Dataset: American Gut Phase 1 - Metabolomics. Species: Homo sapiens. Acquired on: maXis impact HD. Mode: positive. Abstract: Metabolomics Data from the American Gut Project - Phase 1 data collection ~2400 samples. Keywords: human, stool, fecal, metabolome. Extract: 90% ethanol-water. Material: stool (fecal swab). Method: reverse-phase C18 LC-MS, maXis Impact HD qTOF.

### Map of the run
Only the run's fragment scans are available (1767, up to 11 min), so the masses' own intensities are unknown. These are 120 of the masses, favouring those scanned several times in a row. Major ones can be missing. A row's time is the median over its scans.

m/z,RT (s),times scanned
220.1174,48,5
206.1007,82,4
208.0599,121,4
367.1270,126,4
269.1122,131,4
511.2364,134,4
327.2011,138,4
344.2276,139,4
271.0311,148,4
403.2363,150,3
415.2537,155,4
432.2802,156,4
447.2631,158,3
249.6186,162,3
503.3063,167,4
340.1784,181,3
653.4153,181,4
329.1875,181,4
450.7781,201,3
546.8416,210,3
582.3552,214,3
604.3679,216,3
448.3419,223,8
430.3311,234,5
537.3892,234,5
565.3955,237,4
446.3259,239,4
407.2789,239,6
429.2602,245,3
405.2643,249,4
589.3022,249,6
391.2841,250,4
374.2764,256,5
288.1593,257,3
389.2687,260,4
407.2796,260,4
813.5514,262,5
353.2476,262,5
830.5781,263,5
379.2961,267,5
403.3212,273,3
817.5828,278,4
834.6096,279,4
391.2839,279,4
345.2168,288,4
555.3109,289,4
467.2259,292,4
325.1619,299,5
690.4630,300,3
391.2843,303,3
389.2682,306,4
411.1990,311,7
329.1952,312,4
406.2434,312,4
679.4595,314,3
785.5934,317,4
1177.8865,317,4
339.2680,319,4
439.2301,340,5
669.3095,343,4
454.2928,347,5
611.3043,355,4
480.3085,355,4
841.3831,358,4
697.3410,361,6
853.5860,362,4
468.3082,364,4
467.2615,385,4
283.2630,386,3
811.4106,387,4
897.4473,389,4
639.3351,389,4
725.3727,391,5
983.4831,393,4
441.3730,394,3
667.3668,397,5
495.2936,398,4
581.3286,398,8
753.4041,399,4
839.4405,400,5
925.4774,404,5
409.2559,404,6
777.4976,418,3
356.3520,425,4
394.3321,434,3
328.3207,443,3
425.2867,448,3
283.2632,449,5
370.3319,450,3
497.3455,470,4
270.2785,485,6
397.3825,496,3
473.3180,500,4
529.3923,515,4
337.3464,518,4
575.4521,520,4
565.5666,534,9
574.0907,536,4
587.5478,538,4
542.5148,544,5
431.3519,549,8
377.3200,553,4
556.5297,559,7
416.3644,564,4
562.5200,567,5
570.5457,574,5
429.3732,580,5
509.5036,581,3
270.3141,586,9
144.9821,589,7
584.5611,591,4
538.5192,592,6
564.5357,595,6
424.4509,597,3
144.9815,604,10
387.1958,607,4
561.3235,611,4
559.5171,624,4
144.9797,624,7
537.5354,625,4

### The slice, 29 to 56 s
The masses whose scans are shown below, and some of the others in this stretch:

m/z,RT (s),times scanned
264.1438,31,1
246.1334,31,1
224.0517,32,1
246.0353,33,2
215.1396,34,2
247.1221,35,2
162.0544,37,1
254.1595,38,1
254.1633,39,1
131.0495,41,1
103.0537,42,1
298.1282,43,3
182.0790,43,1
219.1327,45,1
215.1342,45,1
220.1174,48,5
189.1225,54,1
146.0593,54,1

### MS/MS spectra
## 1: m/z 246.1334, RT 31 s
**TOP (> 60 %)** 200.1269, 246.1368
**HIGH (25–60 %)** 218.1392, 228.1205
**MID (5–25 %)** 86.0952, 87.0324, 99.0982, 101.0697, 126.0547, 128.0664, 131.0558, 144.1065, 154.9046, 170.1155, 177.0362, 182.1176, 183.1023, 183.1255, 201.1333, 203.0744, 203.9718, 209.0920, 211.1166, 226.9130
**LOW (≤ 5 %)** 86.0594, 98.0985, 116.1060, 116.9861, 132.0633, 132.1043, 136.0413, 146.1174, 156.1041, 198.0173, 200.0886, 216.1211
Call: Precursor loses CO to 218.1392, CH2O2 to 200.1269. Fragments with one fitting formula: 126.0547 C6H8NO2+.

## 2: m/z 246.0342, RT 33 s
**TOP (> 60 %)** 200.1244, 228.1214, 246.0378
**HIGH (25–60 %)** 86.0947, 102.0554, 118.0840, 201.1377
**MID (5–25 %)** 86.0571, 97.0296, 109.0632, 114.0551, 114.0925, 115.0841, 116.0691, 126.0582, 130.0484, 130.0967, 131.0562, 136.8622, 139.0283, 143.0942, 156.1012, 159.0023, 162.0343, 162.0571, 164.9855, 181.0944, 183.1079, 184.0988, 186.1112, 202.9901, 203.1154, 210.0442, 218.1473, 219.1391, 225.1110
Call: No confident match or formula.

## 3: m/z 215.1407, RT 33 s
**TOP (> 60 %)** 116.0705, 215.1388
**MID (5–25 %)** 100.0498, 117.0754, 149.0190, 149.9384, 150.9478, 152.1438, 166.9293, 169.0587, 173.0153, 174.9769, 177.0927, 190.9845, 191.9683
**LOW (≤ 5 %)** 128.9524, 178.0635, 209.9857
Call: Fragments with one fitting formula: 152.1438 C10H18N+, 116.0705 C5H10NO2+.

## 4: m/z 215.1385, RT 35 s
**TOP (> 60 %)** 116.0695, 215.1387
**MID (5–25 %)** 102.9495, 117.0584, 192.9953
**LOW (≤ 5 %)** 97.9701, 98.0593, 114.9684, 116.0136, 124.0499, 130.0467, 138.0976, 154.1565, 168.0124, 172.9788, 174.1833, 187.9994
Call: Likely formula C10H18N2O3 ([M+H]+, ion C10H19N2O3+). A better scan would help confirm this.
Peak formulas, by exact mass: m/z 98.0593 C5H8NO+ | m/z 116.0695 C5H10NO2+ loss of C5H9NO | m/z 215.1387 precursor

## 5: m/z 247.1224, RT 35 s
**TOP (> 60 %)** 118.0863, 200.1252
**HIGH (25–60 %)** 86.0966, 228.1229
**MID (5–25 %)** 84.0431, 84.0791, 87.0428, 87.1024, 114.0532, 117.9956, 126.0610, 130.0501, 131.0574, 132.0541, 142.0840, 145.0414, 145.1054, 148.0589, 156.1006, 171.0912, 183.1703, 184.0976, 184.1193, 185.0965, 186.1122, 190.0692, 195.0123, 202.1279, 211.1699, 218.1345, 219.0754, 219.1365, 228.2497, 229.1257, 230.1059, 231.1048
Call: Fragments with one fitting formula: 118.0863 C5H12NO2+, 86.0966 C5H12N+. Commonly read as 86.0966 (leucine or isoleucine immonium), though other structures fit.

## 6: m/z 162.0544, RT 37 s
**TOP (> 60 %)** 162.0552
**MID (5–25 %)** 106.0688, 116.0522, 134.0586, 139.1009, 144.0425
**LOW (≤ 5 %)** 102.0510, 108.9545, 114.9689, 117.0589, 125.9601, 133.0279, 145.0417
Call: Ion formula probably C9H8NO2+.

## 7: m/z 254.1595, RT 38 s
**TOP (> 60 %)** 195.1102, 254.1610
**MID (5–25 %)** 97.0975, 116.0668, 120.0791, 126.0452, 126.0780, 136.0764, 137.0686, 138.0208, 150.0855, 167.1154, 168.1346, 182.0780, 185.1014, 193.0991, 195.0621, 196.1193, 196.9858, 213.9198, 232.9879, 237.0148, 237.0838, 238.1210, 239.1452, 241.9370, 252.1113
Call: Likely formula C11H19N5O2 ([M+H]+, ion C11H20N5O2+). A better scan would help confirm this.
Peak formulas, by exact mass: m/z 136.0764 C8H10NO+ | m/z 167.1154 C7H13N5+• | m/z 195.1102 C8H13N5O+• | m/z 196.1193 C8H14N5O+ loss of C3H6O | m/z 254.1610 precursor
Possible structures for C11H19N5O2 [M+H]+ (probability): Verpacamide A, NC(N)=NCCCC1NC(=O)C2CCCN2C1=O, p=47% | not listed, p=53%

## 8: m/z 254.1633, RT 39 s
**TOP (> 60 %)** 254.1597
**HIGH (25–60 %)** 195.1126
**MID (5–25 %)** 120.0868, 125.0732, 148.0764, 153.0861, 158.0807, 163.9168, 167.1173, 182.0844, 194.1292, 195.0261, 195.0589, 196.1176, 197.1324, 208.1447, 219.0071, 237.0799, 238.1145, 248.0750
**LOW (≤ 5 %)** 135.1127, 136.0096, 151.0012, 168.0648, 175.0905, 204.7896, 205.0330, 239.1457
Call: Fragments with one fitting formula: 135.1127 C5H15N2O2+.

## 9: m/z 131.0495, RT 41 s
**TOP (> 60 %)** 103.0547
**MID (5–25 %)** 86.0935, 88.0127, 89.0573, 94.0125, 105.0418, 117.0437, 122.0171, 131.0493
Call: Ion formula C9H7O+; adduct and structure open.
Peak formulas, by exact mass: m/z 103.0547 C8H7+ loss of CO | m/z 131.0493 precursor

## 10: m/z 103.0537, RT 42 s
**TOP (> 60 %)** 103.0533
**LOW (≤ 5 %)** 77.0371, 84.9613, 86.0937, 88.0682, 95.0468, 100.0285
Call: Ion formula C8H7+; adduct and structure open. A better scan would help confirm this.

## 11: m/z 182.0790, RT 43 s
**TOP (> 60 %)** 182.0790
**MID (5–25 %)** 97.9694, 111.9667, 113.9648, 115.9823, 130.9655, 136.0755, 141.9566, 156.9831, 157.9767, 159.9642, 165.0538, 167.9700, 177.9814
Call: Likely inorganic or metal-containing ion. A better scan would help confirm this.

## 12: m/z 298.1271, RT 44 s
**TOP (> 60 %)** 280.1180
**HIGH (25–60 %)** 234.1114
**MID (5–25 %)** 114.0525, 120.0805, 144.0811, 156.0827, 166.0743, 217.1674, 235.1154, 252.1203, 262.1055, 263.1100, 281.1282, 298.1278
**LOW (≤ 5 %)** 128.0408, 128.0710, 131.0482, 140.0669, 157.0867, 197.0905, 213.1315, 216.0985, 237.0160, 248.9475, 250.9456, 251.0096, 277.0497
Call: Likely formula C14H19NO6 ([M+H]+, ion C14H20NO6+). A better scan would help confirm this.
Peak formulas, by exact mass: m/z 120.0805 C8H10N+ | m/z 131.0482 C9H7O+ | m/z 144.0811 C10H10N+ | m/z 234.1114 C13H16NO3+ loss of CH2O2 + H2O | m/z 280.1180 C14H18NO5+ loss of H2O | m/z 298.1278 precursor
Possible structures for C14H19NO6 [M+H]+ (probability): O=C(O)C(Cc1ccccc1)NCC1(O)OCC(O)C1O, p=20% | O=C(O)C(Cc1ccccc1)NCC(=O)C(O)C(O)CO, p=9% | not listed, p=71%

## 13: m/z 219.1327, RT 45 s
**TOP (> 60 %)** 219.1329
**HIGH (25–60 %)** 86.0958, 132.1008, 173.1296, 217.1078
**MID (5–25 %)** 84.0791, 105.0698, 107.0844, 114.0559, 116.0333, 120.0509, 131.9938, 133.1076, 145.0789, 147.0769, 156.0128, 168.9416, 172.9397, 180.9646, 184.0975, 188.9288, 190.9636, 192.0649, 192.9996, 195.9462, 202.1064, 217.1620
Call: Ion formula C9H19N2O4+; adduct and structure open. A better scan would help confirm this.

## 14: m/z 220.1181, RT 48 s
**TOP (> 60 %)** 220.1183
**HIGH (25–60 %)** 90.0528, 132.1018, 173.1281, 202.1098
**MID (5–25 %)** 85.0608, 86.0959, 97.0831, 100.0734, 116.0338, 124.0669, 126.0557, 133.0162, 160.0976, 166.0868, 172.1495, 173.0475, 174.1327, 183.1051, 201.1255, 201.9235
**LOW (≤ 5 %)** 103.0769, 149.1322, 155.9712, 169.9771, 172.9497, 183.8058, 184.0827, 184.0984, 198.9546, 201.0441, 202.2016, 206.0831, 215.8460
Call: Likely formula C9H17NO5 ([M+H]+, ion C9H18NO5+).

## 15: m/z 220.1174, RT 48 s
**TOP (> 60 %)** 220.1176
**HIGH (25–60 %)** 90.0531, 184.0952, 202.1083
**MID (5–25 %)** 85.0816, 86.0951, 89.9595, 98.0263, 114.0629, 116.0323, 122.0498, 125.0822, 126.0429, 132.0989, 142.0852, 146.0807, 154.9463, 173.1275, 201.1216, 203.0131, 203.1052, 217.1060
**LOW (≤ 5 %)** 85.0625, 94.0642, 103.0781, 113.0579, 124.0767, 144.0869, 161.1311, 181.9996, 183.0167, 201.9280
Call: Ion formula C9H18NO5+; adduct and structure open.

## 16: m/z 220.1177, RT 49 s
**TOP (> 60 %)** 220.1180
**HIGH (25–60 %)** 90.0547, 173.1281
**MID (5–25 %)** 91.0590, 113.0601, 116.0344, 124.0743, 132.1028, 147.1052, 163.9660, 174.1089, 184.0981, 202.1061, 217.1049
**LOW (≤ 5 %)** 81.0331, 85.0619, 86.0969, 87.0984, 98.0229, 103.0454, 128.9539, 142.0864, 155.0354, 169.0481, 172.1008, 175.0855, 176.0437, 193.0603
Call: Tentatively pantothenic acid, CC(C)(CO)C(O)C(=O)NCCC(=O)O (C9H17NO5, [M+H]+).

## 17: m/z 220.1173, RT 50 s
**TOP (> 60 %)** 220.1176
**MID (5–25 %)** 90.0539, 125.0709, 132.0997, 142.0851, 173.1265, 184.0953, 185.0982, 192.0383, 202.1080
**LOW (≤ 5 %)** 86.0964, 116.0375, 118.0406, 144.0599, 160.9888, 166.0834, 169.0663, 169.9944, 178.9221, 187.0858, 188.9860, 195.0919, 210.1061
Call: Likely formula C9H17NO5 ([M+H]+, ion C9H18NO5+).

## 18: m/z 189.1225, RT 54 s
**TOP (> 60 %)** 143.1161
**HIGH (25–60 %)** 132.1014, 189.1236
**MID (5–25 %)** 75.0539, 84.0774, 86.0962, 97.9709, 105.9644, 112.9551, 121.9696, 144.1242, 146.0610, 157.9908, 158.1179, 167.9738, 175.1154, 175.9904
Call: Ion formula C8H17N2O3+; adduct and structure open. A better scan would help confirm this.

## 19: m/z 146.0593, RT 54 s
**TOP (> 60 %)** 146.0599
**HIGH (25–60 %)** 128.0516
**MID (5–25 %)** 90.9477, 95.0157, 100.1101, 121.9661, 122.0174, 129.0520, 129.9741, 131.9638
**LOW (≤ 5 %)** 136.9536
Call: Ion formula probably C9H8NO+. A better scan would help confirm this.

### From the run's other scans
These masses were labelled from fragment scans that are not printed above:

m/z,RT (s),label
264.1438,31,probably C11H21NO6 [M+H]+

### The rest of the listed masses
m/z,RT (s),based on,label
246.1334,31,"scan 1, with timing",probably [M+H-H2O]+ of the molecule that gives 264.1438 (C11H21NO6)
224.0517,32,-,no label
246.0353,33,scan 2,no label
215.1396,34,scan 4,probably C10H18N2O3 [M+H]+
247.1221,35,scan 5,no label
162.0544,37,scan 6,tentatively C9H8NO2+
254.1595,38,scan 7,probably C11H19N5O2 [M+H]+
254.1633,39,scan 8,no label
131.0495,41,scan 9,C9H7O+
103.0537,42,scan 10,probably C8H7+
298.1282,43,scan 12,probably C14H19NO6 [M+H]+
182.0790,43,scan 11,probably an inorganic or metal-containing ion
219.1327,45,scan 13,probably C9H19N2O4+
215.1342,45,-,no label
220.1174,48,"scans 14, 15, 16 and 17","tentatively pantothenic acid, C9H17NO5 [M+H]+"
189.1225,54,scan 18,probably C8H17N2O3+
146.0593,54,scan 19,tentatively C9H8NO+

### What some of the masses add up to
- At 31 s, 2 masses probably come from one molecule, C11H21NO6: 264.1438 [M+H]+ and 246.1334 [M+H-H2O]+.